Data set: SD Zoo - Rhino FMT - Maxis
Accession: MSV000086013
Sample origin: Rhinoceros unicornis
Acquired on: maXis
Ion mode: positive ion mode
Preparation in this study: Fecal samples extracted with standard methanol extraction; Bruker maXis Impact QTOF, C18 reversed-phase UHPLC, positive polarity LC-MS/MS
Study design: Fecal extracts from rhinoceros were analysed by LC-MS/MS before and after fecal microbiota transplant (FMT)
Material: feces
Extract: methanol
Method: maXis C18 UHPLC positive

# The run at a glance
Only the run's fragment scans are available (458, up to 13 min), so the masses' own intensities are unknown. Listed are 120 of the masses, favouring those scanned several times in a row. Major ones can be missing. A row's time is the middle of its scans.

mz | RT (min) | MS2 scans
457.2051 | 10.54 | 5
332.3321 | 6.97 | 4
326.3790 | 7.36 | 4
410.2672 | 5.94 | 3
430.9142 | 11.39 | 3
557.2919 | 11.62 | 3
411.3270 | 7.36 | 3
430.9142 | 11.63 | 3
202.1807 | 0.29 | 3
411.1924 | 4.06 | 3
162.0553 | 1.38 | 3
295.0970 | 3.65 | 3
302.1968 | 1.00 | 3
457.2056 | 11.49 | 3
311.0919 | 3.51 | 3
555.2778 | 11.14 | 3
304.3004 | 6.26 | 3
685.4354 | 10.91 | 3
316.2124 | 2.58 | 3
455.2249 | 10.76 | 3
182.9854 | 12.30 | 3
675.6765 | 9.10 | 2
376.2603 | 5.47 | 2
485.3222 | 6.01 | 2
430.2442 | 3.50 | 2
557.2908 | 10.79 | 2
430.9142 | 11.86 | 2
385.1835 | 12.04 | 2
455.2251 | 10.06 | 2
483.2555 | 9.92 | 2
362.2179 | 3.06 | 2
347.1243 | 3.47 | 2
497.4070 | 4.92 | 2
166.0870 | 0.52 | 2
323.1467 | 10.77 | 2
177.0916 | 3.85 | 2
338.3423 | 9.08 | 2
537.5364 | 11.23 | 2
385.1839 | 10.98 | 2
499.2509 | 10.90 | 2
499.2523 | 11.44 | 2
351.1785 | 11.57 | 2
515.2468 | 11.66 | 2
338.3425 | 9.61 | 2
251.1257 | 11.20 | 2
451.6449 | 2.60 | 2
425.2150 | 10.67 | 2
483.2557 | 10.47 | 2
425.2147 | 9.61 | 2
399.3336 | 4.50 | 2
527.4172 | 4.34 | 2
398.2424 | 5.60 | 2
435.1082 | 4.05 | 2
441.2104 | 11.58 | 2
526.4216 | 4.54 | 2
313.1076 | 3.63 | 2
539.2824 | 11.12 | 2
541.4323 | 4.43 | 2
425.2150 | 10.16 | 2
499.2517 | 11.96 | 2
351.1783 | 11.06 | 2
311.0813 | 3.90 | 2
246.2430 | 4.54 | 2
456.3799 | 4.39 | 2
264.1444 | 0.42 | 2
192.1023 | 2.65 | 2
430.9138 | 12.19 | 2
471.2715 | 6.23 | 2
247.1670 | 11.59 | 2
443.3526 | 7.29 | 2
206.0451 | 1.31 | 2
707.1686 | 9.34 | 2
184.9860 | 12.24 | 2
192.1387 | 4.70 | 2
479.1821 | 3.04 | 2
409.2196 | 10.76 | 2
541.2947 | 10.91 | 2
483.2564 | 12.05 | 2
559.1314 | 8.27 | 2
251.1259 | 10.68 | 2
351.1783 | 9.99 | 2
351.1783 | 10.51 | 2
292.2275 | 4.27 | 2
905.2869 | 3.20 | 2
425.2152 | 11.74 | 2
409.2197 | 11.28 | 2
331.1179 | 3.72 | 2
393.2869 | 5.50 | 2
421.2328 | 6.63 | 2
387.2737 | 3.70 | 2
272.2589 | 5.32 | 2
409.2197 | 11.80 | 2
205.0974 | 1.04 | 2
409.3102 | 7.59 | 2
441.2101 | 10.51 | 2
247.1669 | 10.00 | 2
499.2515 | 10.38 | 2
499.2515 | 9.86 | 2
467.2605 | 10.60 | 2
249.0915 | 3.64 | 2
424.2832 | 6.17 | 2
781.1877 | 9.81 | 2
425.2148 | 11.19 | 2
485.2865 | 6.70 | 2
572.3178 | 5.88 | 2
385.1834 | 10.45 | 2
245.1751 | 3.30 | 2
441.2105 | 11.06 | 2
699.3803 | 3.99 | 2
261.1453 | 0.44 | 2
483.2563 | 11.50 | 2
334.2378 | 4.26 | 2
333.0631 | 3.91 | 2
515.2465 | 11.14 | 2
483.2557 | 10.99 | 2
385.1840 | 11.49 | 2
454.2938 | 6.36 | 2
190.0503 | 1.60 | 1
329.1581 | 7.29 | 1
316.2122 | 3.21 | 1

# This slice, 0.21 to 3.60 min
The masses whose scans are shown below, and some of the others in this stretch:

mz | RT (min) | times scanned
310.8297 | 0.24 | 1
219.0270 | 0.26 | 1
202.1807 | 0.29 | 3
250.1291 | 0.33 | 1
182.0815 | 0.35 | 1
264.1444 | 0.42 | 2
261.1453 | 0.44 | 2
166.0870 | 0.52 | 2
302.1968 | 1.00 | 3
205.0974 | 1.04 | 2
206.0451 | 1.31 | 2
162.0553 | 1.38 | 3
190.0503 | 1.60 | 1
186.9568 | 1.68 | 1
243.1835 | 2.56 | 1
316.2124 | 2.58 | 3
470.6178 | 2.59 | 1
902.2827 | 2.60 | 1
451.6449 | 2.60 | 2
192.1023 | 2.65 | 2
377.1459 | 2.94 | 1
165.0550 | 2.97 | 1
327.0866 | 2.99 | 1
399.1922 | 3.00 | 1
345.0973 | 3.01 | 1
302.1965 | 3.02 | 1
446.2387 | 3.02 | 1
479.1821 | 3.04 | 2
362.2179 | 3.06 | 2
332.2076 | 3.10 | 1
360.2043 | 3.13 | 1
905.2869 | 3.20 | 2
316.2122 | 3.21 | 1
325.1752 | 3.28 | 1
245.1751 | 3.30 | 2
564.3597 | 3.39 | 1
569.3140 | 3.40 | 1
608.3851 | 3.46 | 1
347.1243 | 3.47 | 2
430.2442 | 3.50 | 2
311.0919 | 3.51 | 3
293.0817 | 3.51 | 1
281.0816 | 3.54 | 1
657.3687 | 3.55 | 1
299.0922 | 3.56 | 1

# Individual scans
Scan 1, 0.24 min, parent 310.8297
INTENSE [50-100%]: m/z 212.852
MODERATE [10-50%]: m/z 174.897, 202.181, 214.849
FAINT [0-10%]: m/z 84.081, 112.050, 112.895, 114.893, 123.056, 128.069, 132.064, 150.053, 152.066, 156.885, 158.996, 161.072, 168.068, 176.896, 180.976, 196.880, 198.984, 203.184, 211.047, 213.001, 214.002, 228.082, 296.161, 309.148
Likely inorganic or metal-containing ion. Estimated probability 0.80.

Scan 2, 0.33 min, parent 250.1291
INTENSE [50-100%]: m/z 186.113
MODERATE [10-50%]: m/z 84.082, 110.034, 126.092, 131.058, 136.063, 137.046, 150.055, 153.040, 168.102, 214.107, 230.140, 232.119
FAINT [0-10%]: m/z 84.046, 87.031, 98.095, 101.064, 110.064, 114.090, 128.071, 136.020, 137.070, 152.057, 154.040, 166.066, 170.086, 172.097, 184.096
C10H20NO6+; most likely C10H19NO6 as [M+H]+. No structure assigned. Estimated probability 0.92.
Peaks:
- 126.092: C7H12NO+
- 128.071: C6H10NO2+
- 137.046: C4H9O5+
- 150.055: C8H8NO2+
- 152.057: C4H10NO5+ loss of C6H10O
- 153.040: C4H9O6+ loss of C6H11N
- 168.102: C9H14NO2+
- 172.097: C8H14NO3+ loss of C2H6O3
- 186.113: C9H16NO3+ loss of CH2O2 + H2O
- 214.107: C10H16NO4+ loss of 2 H2O
- 232.119: C10H18NO5+ loss of H2O

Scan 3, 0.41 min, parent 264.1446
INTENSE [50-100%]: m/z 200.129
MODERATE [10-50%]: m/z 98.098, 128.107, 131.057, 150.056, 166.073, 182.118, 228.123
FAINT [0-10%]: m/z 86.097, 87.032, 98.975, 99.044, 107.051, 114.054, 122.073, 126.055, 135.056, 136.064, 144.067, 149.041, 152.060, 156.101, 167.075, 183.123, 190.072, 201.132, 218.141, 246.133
C11H22NO6+; most likely C11H21NO6 as [M+H]+. No structure assigned. Estimated probability 0.94. Class: Carboxylic acids and derivatives.
Candidates for C11H21NO6 [M+H]+, with the chance of each:
- CC(C)CC(NCC(=O)C(O)C(O)CO)C(=O)O: 0.12
- CC(C)CC(NCC1(O)OCC(O)C1O)C(=O)O (in silico): 0.11
- none of these: 0.77
Peaks:
- 86.097: C5H12N+
- 126.055: C6H8NO2+
- 128.107: C7H14NO+
- 144.067: C6H10NO3+
- 150.056: C8H8NO2+
- 182.118: C10H16NO2+
- 190.072: C7H12NO5+ loss of C4H10O
- 200.129: C10H18NO3+ loss of CH2O2 + H2O
- 228.123: C11H18NO4+ loss of 2 H2O

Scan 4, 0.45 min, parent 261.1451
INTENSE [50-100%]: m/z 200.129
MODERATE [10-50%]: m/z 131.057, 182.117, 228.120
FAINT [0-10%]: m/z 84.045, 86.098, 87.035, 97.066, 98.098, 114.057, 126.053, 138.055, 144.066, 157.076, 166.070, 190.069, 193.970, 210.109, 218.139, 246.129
Small ions: 144.066 C6H10NO3+, 97.066 C6H9O+, 84.045 C4H6NO+. Candidate ion formulas, none certain: C11H21N2O5+ 0.18. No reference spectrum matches.

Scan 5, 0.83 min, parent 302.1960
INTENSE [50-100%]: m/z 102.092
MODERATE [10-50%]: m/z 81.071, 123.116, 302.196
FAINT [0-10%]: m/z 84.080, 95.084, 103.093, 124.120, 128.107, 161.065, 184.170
Best ion formula, uncertain: C15H28NO5+. This scan alone may not settle the call. Estimated probability 0.85.
Peaks:
- 81.071: C6H9+
- 84.080: C5H10N+
- 102.092: C5H12NO+
- 128.107: C7H14NO+
- 302.196: C15H28NO5+ (precursor)

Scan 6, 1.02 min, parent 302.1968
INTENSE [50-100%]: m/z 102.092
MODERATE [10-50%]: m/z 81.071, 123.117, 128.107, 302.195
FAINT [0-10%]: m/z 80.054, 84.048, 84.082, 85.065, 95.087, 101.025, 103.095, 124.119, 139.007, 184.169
[M+H]+ of C15H27NO5; best candidate, uncertain: CC1(C)CC(OC(=O)CCC(=O)O)CC(C)(C)N1CCO. Estimated probability 0.66.
Candidates for C15H27NO5 [M+H]+, with the chance of each:
- CC1(C)CC(OC(=O)CCC(=O)O)CC(C)(C)N1CCO: 0.66
- CC1(C)CC(O)CC(C)(C)N1CCOC(=O)CCC(=O)O: 0.05
- CCON1C(C)(C)CC(OC(=O)CCC(=O)O)CC1(C)C: 0.04
- CC(O)N1C(C)(C)CC(OC(=O)CCC(=O)O)CC1(C)C: 0.03
- none of these: 0.22
Peaks:
- 81.071: C6H9+
- 84.082: C5H10N+
- 102.092: C5H12NO+
- 123.117: C9H15+
- 128.107: C7H14NO+
- 302.195: C15H28NO5+ (precursor)

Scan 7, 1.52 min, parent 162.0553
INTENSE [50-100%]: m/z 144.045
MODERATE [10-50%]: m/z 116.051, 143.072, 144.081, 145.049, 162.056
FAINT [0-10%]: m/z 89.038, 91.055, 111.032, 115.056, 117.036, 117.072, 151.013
C9H8NO2+; most likely C9H7NO2 as [M+H]+. No structure assigned. This scan alone may not settle the call. Estimated probability 0.92.
Candidates for C9H7NO2 [M+H]+, with the chance of each:
- 2,8-Quinolinediol, O=c1ccc2cccc(O)c2[nH]1: 0.07
- quinoline-2,6-diol, Oc1ccc2nc(O)ccc2c1: 0.07
- 2,4-Quinolinediol, Oc1cc(O)c2ccccc2n1: 0.05
- 1,5-isoquinolinediol, O=c1[nH]ccc2c(O)cccc12: 0.05
- 7-hydroxy-1H-quinolin-2-one, O=c1ccc2ccc(O)cc2[nH]1: 0.03
- none of these: 0.73
Peaks:
- 89.038: C7H5+ loss of C2H3NO2
- 91.055: C7H7+ loss of C2HNO2
- 116.051: C8H6N+ loss of CH2O2
- 144.045: C9H6NO+ loss of H2O
- 162.056: C9H8NO2+ (precursor)

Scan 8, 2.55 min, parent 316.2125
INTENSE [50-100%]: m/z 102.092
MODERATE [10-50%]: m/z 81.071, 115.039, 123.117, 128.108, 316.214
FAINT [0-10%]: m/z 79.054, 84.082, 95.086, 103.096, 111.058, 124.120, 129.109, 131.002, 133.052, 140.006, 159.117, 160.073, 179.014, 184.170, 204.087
C16H30NO5+; most likely C16H29NO5 as [M+H]+. No structure assigned. Estimated probability 0.90. Class: Fatty Acyls.
Candidates for C16H29NO5 [M+H]+, with the chance of each:
- COC(=O)CCC(=O)OCCN1C(C)(C)CC(O)CC1(C)C: 0.11
- CC1(C)CC(OC(=O)CCCC(=O)O)CC(C)(C)N1CCO (in silico): 0.03
- COC(=O)CCC(=O)OC1CC(C)(C)N(CCO)C(C)(C)C1 (in silico): 0.03
- none of these: 0.83
Peaks:
- 81.071: C6H9+
- 84.082: C5H10N+
- 95.086: C7H11+
- 102.092: C5H12NO+
- 115.039: C5H7O3+
- 123.117: C9H15+
- 128.108: C7H14NO+
- 159.117: C12H15+
- 204.087: C8H14NO5+
- 316.214: C16H30NO5+ (precursor)

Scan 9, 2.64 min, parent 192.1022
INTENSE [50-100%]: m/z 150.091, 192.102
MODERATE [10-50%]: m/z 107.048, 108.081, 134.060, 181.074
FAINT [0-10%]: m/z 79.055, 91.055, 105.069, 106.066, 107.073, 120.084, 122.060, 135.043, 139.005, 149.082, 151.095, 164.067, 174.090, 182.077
Ion formula C11H14NO2+; adduct and structure open. This scan alone may not settle the call.

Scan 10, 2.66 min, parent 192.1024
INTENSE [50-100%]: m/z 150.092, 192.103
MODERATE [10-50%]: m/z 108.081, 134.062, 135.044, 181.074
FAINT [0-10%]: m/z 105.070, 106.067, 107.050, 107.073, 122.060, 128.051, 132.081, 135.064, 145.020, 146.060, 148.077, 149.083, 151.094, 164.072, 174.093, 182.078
Ion formula C11H14NO2+; adduct and structure open. Estimated probability 1.00.
Peaks:
- 105.070: C8H9+ loss of C3H5NO2
- 107.050: C7H7O+ loss of C4H7NO
- 108.081: C7H10N+ loss of C4H4O2
- 122.060: C7H8NO+ loss of C4H6O
- 132.081: C9H10N+ loss of C2H4O2
- 135.044: C8H7O2+ loss of C3H7N
- 146.060: C9H8NO+ loss of C2H6O
- 148.077: C9H10NO+ loss of C2H4O
- 149.083: C9H11NO+•
- 150.092: C9H12NO+ loss of C2H2O
- 164.072: C9H10NO2+ loss of C2H4
- 192.103: C11H14NO2+ (precursor)

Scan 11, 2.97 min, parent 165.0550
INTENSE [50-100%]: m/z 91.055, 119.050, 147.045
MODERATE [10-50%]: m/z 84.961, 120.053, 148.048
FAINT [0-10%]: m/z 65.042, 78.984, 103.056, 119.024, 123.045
Ion formula C9H9O3+; adduct and structure open. This ion alone may not settle the call. Estimated probability 0.98.
Peaks:
- 91.055: C7H7+ loss of C2H2O3
- 119.050: C8H7O+ loss of CH2O2
- 147.045: C9H7O2+ loss of H2O

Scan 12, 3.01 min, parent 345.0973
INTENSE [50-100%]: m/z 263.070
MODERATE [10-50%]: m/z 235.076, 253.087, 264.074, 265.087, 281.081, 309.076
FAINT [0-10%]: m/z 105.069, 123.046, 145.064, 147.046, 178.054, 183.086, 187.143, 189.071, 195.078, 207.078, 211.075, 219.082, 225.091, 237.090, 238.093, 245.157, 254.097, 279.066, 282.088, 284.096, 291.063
C18H17O7+; most likely C18H16O7 as [M+H]+. No structure assigned. Estimated probability 0.97.
Peaks:
- 189.071: C15H9+
- 219.082: C16H11O+
- 225.091: C15H13O2+
- 235.076: C16H11O2+
- 253.087: C16H13O3+ loss of C2H4O4
- 263.070: C17H11O3+
- 265.087: C17H13O3+ loss of CH4O4
- 279.066: C17H11O4+
- 281.081: C17H13O4+ loss of CH2O2 + H2O
- 309.076: C18H13O5+ loss of 2 H2O

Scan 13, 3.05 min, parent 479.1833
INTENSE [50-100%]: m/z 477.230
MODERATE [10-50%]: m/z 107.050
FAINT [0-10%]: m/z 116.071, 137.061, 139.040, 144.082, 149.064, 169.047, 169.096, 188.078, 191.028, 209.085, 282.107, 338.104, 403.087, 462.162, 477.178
Small ions: 139.040 C7H7O3+, 137.061 C8H9O2+, 107.050 C7H7O+. No formula scored well. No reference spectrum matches.

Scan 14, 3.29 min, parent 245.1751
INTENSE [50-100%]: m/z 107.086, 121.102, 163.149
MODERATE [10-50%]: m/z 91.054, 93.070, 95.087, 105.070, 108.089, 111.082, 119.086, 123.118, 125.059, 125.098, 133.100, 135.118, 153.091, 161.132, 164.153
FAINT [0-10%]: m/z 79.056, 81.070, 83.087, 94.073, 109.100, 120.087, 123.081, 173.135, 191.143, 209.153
Ion formula C13H25O4+; adduct and structure open. Estimated probability 1.00. Class: Prenol lipids.
Peaks:
- 81.070: C6H9+
- 91.054: C7H7+
- 93.070: C7H9+
- 95.087: C7H11+
- 105.070: C8H9+
- 107.086: C8H11+
- 119.086: C9H11+
- 121.102: C9H13+
- 123.081: C8H11O+
- 123.118: C9H15+
- 125.059: C7H9O2+
- 135.118: C10H15+
- 163.149: C12H19+
- 191.143: C13H19O+ loss of 3 H2O

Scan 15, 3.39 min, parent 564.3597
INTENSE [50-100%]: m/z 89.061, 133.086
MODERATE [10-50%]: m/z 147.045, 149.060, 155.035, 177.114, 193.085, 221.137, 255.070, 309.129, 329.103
Likely dodecaethylene glycol, OCCOCCOCCOCCOCCOCCOCCOCCOCCOCCOCCOCCO (C24H50O13, [M+NH4]+).

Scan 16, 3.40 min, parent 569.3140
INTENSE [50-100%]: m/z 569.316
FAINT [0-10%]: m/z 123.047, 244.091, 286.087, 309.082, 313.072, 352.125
Appears at about the same time as scan 15, and together they fit one molecule, C24H50O13, as [M+NH4]+ there and [M+Na]+ here. That would make the ion C24H50NaO13+.

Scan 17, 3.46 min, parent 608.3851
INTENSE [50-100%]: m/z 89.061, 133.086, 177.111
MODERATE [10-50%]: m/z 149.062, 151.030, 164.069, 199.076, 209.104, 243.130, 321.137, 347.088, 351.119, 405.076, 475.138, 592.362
Likely HO-PEG13-OH, OCCOCCOCCOCCOCCOCCOCCOCCOCCOCCOCCOCCOCCO (C26H54O14, [M+NH4]+).

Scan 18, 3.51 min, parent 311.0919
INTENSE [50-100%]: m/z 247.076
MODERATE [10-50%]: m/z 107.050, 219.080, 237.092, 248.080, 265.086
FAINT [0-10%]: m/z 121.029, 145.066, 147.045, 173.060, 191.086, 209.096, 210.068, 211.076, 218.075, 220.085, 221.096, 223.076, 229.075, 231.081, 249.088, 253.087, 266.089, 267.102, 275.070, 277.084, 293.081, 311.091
Ion formula C18H15O5+; adduct and structure open. Estimated probability 1.00.
Peaks:
- 107.050: C7H7O+
- 145.066: C10H9O+
- 191.086: C15H11+
- 211.076: C14H11O2+
- 219.080: C16H11O+ loss of C2H4O4
- 221.096: C16H13O+ loss of C2H2O4
- 231.081: C17H11O+ loss of CH4O4
- 237.092: C16H13O2+ loss of C2H2O3
- 247.076: C17H11O2+ loss of CH2O2 + H2O
- 265.086: C17H13O3+ loss of CH2O2
- 275.070: C18H11O3+ loss of 2 H2O
- 311.091: C18H15O5+ (precursor)

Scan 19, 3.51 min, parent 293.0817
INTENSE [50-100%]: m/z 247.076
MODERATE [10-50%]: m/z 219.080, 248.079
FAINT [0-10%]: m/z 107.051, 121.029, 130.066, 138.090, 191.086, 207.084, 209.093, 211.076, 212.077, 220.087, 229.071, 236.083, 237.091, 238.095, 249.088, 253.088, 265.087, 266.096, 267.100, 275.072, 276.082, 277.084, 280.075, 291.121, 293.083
Ion formula C18H13O4+; adduct and structure open. Estimated probability 1.00.
Candidates for C18H12O4 [M+H]+, with the chance of each:
- 2,3-bis(4-hydroxyphenyl)cyclohexa-2,5-diene-1,4-dione, O=C1C=CC(=O)C(c2ccc(O)cc2)=C1c1ccc(O)cc1: 0.06
- 4,5,9-trihydroxy-2-methylbenzo[b]fluoren-10-one, Cc1cc(O)c2c(c1)C=C1C(=O)c3c(O)cccc3C(O)=C12: 0.04
- none of these: 0.90
Peaks:
- 191.086: C15H11+
- 211.076: C14H11O2+ loss of C4H2O2
- 237.091: C16H13O2+ loss of C2O2
- 247.076: C17H11O2+ loss of CH2O2
- 265.087: C17H13O3+ loss of CO
- 275.072: C18H11O3+ loss of H2O
- 293.083: C18H13O4+ (precursor)

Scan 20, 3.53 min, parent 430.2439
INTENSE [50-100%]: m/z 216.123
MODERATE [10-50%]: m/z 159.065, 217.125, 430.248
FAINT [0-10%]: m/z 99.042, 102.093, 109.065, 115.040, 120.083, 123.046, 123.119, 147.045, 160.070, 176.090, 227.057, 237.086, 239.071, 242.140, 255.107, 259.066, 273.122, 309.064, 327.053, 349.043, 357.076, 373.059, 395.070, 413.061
Likely COC(=O)CCC(=O)OCCN1C(C)(C)CC(OC(=O)CCC(=O)OC)CC1(C)C (C21H35NO8, [M+H]+). Estimated probability 0.74.
Candidates for C21H35NO8 [M+H]+, with the chance of each:
- COC(=O)CCC(=O)OCCN1C(C)(C)CC(OC(=O)CCC(=O)OC)CC1(C)C: 0.74
- none of these: 0.26
Peaks:
- 109.065: C7H9O+
- 115.040: C5H7O3+ from *C(=O)CCC(=O)OC
- 147.045: C9H7O2+
- 159.065: C7H11O4+ from *CCOC(=O)CCC(=O)OC
- 216.123: C10H18NO4+
- 242.140: C12H20NO4+
- 430.248: C21H36NO8+ (precursor)

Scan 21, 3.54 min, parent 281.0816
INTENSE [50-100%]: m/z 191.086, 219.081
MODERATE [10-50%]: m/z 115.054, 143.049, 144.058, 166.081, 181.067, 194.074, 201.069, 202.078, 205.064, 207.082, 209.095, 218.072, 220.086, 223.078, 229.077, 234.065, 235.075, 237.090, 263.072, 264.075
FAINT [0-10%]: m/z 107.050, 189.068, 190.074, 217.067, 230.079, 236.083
C17H13O4+; most likely C17H12O4 as [M+H]+. No structure assigned. Estimated probability 0.99. Class: Naphthalenes.
Peaks:
- 107.050: C7H7O+
- 115.054: C9H7+
- 143.049: C10H7O+
- 144.058: C10H8O+•
- 191.086: C15H11+ loss of C2H2O4
- 202.078: C16H10+•
- 207.082: C15H11O+ loss of C2H2O3
- 218.072: C16H10O+•
- 219.081: C16H11O+ loss of CH2O3
- 235.075: C16H11O2+ loss of CH2O2
- 263.072: C17H11O3+ loss of H2O

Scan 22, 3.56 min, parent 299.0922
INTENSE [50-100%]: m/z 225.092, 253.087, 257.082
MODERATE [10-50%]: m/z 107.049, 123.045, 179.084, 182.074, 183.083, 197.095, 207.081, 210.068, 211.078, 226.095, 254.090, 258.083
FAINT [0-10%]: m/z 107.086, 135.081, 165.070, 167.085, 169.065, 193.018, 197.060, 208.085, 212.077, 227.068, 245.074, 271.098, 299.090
Ion formula C17H15O5+; adduct and structure open. Estimated probability 1.00.
Peaks:
- 107.049: C7H7O+
- 135.081: C9H11O+
- 165.070: C13H9+
- 167.085: C13H11+
- 169.065: C12H9O+
- 197.060: C13H9O2+
- 207.081: C15H11O+ loss of C2H4O4
- 210.068: C14H10O2+•
- 225.092: C15H13O2+ loss of C2H2O3
- 253.087: C16H13O3+ loss of CH2O2
- 257.082: C15H13O4+ loss of C2H2O
- 271.098: C16H15O4+ loss of CO
- 299.090: C17H15O5+ (precursor)

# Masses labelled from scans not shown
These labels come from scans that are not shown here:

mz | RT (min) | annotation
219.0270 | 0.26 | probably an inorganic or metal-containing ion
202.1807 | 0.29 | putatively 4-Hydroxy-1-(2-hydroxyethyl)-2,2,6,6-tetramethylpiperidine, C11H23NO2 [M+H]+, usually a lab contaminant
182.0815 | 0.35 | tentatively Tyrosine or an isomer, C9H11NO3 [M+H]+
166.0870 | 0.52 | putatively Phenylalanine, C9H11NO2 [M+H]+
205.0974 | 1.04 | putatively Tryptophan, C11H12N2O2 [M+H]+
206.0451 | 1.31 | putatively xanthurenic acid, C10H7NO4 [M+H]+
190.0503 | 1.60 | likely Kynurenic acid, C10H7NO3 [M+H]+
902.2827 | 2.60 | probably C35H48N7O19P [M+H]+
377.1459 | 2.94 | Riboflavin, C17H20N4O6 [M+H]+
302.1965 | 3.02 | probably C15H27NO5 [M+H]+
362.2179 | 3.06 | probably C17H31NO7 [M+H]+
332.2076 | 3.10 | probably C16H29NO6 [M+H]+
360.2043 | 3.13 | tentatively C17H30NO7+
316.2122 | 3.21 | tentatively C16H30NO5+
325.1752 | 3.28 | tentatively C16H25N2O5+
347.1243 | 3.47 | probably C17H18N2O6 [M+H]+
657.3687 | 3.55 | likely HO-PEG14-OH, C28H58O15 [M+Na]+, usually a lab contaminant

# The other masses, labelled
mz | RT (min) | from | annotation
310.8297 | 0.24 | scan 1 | probably an inorganic or metal-containing ion
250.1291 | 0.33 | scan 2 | probably C10H19NO6 [M+H]+
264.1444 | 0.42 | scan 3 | probably C11H21NO6 [M+H]+
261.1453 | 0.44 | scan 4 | unknown
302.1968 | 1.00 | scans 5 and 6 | tentatively CC1(C)CC(OC(=O)CCC(=O)O)CC(C)(C)N1CCO, C15H27NO5 [M+H]+, usually a lab contaminant
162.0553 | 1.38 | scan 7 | probably C9H7NO2 [M+H]+
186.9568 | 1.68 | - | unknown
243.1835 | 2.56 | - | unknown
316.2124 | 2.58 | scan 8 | probably C16H29NO5 [M+H]+
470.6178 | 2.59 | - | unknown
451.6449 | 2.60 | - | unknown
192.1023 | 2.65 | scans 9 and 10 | probably C11H14NO2+
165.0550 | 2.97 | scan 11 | probably C9H9O3+
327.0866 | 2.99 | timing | probably [M+H-H2O]+ of the molecule that gives 345.0973 (C18H16O7)
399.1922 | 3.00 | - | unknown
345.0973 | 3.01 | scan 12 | probably C18H16O7 [M+H]+
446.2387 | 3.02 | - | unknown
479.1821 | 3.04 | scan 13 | unknown
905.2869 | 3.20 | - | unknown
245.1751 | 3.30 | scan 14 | C13H25O4+
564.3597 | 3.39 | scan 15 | likely dodecaethylene glycol, C24H50O13 [M+NH4]+, usually a lab contaminant
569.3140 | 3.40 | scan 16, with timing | probably [M+Na]+ of the molecule that gives 564.3597 (likely dodecaethylene glycol), usually a lab contaminant
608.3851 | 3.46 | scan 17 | likely HO-PEG13-OH, C26H54O14 [M+NH4]+, usually a lab contaminant
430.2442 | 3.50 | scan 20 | likely COC(=O)CCC(=O)OCCN1C(C)(C)CC(OC(=O)CCC(=O)OC)CC1(C)C, C21H35NO8 [M+H]+, usually a lab contaminant
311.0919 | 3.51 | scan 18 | C18H15O5+
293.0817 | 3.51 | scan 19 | C18H13O4+
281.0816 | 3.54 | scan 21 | probably C17H12O4 [M+H]+
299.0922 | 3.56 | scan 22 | C17H15O5+

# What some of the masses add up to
- At 3.01 min, 2 masses probably come from one molecule, C18H16O7: 345.0973 [M+H]+ and 327.0866 [M+H-H2O]+.
- At 3.39 min, 2 masses probably come from one molecule, likely dodecaethylene glycol (C24H50O13), usually a lab contaminant: 564.3597 [M+NH4]+ and 569.3140 [M+Na]+.